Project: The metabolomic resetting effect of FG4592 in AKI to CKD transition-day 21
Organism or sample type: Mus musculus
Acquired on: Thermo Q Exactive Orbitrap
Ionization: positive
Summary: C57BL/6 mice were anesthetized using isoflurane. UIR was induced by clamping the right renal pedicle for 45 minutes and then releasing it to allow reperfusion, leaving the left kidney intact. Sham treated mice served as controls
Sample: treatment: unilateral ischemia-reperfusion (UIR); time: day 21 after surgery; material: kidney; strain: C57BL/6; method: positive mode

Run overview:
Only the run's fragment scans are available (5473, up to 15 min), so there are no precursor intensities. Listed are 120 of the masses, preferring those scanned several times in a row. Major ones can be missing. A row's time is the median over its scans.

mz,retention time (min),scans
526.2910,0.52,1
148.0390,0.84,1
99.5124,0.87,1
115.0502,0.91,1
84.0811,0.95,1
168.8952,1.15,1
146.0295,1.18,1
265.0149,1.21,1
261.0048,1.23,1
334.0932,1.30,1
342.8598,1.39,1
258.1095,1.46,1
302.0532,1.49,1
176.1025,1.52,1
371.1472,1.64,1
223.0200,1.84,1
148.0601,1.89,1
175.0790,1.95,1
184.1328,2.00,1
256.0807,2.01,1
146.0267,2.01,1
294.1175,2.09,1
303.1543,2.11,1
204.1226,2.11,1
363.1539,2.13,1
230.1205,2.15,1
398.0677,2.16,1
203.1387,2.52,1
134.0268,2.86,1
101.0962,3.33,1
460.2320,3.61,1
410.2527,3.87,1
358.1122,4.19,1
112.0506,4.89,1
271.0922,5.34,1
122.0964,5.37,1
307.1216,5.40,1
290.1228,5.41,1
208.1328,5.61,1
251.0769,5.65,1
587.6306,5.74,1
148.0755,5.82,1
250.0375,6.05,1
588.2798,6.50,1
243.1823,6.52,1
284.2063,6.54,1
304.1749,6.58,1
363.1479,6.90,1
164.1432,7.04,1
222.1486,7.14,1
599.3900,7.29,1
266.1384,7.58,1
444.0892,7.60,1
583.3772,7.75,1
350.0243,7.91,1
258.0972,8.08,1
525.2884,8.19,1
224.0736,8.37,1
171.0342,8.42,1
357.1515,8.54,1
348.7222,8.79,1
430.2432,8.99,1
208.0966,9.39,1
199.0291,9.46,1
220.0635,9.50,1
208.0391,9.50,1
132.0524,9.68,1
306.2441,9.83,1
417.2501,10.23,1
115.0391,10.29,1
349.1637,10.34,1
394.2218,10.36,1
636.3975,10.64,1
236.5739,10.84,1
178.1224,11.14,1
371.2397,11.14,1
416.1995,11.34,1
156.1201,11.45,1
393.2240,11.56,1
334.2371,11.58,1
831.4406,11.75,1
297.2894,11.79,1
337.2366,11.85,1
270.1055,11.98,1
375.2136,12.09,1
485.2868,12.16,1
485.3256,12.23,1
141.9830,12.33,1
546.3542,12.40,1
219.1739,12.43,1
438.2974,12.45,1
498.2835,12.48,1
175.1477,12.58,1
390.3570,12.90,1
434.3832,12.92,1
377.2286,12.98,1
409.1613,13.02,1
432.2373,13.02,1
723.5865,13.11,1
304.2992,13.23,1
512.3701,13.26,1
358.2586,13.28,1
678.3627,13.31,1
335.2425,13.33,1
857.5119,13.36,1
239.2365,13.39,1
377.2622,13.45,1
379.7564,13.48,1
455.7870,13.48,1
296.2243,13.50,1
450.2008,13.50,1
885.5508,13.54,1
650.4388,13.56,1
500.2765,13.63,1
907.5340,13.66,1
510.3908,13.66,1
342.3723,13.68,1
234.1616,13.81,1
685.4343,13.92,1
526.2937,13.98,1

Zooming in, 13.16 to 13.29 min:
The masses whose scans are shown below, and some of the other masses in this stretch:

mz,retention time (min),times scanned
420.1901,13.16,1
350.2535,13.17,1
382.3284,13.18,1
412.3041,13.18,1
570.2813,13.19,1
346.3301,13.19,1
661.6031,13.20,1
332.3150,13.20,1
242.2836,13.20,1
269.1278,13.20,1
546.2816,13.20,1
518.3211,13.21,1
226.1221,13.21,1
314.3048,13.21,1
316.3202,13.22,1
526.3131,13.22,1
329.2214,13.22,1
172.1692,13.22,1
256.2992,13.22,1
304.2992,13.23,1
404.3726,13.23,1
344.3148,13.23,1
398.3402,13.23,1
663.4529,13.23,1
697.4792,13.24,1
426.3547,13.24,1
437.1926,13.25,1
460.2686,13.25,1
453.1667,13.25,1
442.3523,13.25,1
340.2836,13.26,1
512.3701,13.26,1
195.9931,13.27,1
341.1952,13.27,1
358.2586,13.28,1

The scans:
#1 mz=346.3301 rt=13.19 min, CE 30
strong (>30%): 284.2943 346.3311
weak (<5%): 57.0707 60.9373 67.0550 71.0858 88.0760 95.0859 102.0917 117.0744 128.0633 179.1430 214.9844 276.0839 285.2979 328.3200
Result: [M+H]+ of C20H43NO3; a weak lead is 2-[2-(2-hydroxyethoxy)ethyl-tetradecylamino]ethanol, CCCCCCCCCCCCCCN(CCO)CCOCCO or something close to it. Likely class: Organonitrogen compounds.
Assigned peaks: 346.3311: C20H44NO3+ (precursor) | 284.2943: C18H38NO+ (loss of C2H6O2) | 179.1430: C12H19O+ | 95.0859: C7H11+ | 88.0760: C4H10NO+ | 57.0707: C4H9+

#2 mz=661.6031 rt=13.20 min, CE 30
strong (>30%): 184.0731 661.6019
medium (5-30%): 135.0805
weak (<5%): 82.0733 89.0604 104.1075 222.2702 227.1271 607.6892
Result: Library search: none. No confident formula. Fragments with one fitting formula: 135.0805 C9H11O+, 104.1075 C5H14NO+, 89.0604 C4H9O2+.

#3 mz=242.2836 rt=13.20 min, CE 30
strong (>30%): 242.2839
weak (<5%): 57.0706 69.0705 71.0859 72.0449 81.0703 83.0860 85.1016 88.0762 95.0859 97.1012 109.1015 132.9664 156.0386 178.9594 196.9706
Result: Composition C16H36N+; not identified further.

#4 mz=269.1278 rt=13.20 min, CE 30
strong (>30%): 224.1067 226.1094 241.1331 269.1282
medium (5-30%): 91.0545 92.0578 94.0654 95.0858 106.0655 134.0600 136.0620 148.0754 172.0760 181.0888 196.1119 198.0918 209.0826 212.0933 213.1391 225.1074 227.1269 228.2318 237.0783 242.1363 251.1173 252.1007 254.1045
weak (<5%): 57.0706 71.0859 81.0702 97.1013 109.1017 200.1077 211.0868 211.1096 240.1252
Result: C16H17N2O2+; most likely C16H16N2O2 as [M+H]+. No structure assigned.
Assigned peaks: 269.1282: C16H17N2O2+ (precursor) | 254.1045: C15H14N2O2+• | 241.1331: C15H17N2O+ (loss of CO) | 237.0783: C15H11NO2+• | 224.1067: C15H14NO+ (loss of CH3NO) | 213.1391: C14H17N2+ (loss of C2O2) | 198.0918: C13H12NO+ (loss of C3H5NO) | 196.1119: C14H14N+ (loss of C2H3NO2) | 172.0760: C11H10NO+ (loss of C5H7NO) | 148.0754: C9H10NO+ | 134.0600: C8H8NO+ | 109.1017: C8H13+ | 106.0655: C7H8N+ | 95.0858: C7H11+ | 94.0654: C6H8N+ | 91.0545: C7H7+ | 81.0702: C6H9+ | 57.0706: C4H9+

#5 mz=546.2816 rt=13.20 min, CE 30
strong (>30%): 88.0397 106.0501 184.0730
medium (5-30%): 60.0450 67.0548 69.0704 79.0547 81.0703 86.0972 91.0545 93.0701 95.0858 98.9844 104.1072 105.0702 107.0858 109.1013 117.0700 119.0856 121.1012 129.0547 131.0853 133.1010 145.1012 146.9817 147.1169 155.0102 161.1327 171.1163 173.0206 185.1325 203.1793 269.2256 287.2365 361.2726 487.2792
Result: A weak lead: LPS 20:4, C26H44NO9P, [M+H]+.
Assigned peaks: 287.2365: C20H31O+ | 203.1793: C15H23+ | 185.1325: C14H17+ | 184.0730: C5H15NO4P+ | 173.0206: C3H10O6P+ | 171.1163: C13H15+ | 161.1327: C12H17+ | 155.0102: C3H8O5P+ | 147.1169: C11H15+ | 145.1012: C11H13+ | 133.1010: C10H13+ | 131.0853: C10H11+ | 129.0547: C6H9O3+ | 121.1012: C9H13+ | 119.0856: C9H11+ | 117.0700: C9H9+ | 109.1013: C8H13+ | 107.0858: C8H11+ | 106.0501: C3H8NO3+ | 105.0702: C8H9+ | 104.1072: C5H14NO+ | 98.9844: H4O4P+ | 95.0858: C7H11+ | 93.0701: C7H9+ | 91.0545: C7H7+ | 88.0397: C3H6NO2+ | 86.0972: C5H12N+ | 81.0703: C6H9+ | 79.0547: C6H7+ | 69.0704: C5H9+ | 67.0548: C5H7+ | 60.0450: C2H6NO+

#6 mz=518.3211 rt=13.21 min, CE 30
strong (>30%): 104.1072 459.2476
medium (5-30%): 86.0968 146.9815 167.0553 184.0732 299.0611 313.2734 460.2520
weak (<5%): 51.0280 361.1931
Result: Lipid LPC 16:0 (C24H50NO7P, [M+Na]+), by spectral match. The spectrum gives chain length, not branching or attachment site. (lysophosphatidylcholine).
Assigned peaks: 459.2476: C21H41NaO7P+ (loss of C3H9N) | 313.2734: C19H37O3+ | 146.9815: C2H5NaO4P+ | 104.1072: C5H14NO+ | 86.0968: C5H12N+

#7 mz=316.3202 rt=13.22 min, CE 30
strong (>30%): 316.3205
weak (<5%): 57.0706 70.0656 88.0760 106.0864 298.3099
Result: Composition C19H42NO2+; not identified further.
Assigned peaks: 316.3205: C19H42NO2+ (precursor) | 298.3099: C19H40NO+ (loss of H2O) | 57.0706: C4H9+

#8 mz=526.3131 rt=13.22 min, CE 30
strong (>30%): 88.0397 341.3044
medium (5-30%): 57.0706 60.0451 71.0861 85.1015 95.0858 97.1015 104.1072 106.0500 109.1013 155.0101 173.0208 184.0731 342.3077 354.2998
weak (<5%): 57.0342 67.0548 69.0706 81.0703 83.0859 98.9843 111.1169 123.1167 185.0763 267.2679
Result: Composition C24H49NO9P+; not identified further.

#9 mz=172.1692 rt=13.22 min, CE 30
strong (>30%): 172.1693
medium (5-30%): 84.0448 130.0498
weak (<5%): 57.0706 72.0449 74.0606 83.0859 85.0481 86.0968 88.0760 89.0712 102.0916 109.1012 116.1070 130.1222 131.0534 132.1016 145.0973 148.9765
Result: C10H22NO+; most likely C10H21NO as [M+H]+. No structure assigned.

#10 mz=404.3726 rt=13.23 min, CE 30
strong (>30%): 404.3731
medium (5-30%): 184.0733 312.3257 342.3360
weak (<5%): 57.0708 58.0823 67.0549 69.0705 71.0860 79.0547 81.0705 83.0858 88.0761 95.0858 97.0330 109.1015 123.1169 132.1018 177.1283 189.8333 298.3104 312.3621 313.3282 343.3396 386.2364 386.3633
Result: Composition C23H50NO4+; not identified further.

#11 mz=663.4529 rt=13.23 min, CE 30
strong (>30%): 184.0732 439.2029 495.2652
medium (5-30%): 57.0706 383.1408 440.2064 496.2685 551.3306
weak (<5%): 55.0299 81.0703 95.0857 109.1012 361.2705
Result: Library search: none. Candidate ion formulas, none certain: C42H64O4P+, score 0.62. The first would be C42H63O4P as [M+H]+. Assuming C42H64O4P+: fragments: 551.3306 C34H48O4P+, 495.2652 C30H40O4P+, 439.2029 C26H32O4P+, 383.1408 C22H24O4P+, 57.0706 C4H9+.

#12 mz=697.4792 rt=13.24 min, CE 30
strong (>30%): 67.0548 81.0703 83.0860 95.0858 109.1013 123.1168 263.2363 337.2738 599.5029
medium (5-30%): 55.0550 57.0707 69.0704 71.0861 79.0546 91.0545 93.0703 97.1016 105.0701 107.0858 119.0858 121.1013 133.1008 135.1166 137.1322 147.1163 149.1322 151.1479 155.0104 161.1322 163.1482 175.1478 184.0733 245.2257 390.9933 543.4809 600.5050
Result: A weak lead: PA 36:4, C39H69O8P, [M+H]+.
Assigned peaks: 599.5029: C39H67O4+ (loss of H3PO4) | 337.2738: C21H37O3+ | 175.1478: C13H19+ | 163.1482: C12H19+ | 161.1322: C12H17+ | 155.0104: C3H8O5P+ | 151.1479: C11H19+ | 149.1322: C11H17+ | 147.1163: C11H15+ | 137.1322: C10H17+ | 135.1166: C10H15+ | 133.1008: C10H13+ | 123.1168: C9H15+ | 121.1013: C9H13+ | 119.0858: C9H11+ | 109.1013: C8H13+ | 107.0858: C8H11+ | 105.0701: C8H9+ | 97.1016: C7H13+ | 95.0858: C7H11+ | 93.0703: C7H9+ | 91.0545: C7H7+ | 83.0860: C6H11+ | 81.0703: C6H9+ | 79.0546: C6H7+ | 71.0861: C5H11+ | 69.0704: C5H9+ | 67.0548: C5H7+ | 57.0707: C4H9+ | 55.0550: C4H7+

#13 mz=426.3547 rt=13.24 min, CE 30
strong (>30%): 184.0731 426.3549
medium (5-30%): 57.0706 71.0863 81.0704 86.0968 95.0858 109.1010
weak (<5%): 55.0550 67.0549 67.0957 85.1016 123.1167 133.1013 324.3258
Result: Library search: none. Candidate ion formulas, none certain: C23H49NNaO4+, score 0.10. Fragments with one fitting formula: 133.1013 C10H13+, 123.1167 C9H15+, 109.1010 C8H13+, 95.0858 C7H11+, 86.0968 C5H12N+, 85.1016 C6H13+, 81.0704 C6H9+, 71.0863 C5H11+, 67.0549 C5H7+.

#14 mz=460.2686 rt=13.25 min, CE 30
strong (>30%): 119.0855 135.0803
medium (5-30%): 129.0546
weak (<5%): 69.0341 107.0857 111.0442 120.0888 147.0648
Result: The ion is best explained as C26H38NO6+.
Assigned peaks: 135.0803: C9H11O+ | 129.0546: C6H9O3+ | 119.0855: C9H11+ | 69.0341: C4H5O+

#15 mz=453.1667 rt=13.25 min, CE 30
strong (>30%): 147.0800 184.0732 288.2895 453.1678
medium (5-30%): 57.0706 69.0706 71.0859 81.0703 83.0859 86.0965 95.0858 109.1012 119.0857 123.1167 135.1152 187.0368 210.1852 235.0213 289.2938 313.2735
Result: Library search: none. No confident formula. Fragments with one fitting formula: 123.1167 C9H15+, 119.0857 C9H11+, 109.1012 C8H13+, 95.0858 C7H11+, 86.0965 C5H12N+, 83.0859 C6H11+, 81.0703 C6H9+, 71.0859 C5H11+, 69.0706 C5H9+.

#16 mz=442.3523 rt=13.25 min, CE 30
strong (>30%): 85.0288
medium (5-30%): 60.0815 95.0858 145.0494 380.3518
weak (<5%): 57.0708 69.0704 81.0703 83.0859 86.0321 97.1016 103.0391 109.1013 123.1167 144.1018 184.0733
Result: Level 3: CAR 18:1;O | C25H47NO5 | [M+H]+. The places of the oxygens and of any double bond are not determined.
Assigned peaks: 380.3518: C24H46NO2+ (loss of CH2O3) | 145.0494: C6H9O4+ | 144.1018: C7H14NO2+ | 95.0858: C7H11+ | 85.0288: C4H5O2+ | 83.0859: C6H11+ | 60.0815: C3H10N+

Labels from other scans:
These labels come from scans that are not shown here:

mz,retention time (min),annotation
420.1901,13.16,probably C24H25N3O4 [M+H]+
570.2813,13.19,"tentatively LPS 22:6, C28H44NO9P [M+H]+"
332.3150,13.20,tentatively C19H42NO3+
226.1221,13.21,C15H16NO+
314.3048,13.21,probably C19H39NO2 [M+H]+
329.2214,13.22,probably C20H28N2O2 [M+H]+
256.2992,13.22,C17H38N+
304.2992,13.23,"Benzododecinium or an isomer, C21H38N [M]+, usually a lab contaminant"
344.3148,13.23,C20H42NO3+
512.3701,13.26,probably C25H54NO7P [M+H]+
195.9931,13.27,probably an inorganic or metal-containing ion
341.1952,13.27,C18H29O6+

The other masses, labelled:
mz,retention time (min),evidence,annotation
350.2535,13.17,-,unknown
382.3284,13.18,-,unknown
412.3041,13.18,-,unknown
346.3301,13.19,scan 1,"tentatively 2-[2-(2-hydroxyethoxy)ethyl-tetradecylamino]ethanol or an isomer, C20H43NO3 [M+H]+, usually a lab contaminant"
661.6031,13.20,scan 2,unknown
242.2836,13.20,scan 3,probably C16H36N+
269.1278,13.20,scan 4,probably C16H16N2O2 [M+H]+
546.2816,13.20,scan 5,"tentatively LPS 20:4, C26H44NO9P [M+H]+"
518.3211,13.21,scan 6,"putatively LPC 16:0, C24H50NO7P [M+Na]+"
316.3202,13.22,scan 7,C19H42NO2+
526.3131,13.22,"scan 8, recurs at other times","probably C24H49NO9P+ (perhaps background, or a peak's tail)"
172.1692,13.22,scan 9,probably C10H21NO [M+H]+
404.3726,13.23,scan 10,probably C23H50NO4+
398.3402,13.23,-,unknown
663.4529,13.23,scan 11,unknown
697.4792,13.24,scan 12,"tentatively PA 36:4, C39H69O8P [M+H]+"
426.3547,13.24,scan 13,unknown
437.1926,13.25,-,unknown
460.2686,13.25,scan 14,C26H38NO6+
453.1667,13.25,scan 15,unknown
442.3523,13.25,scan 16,"CAR 18:1;O, C25H47NO5 [M+H]+"
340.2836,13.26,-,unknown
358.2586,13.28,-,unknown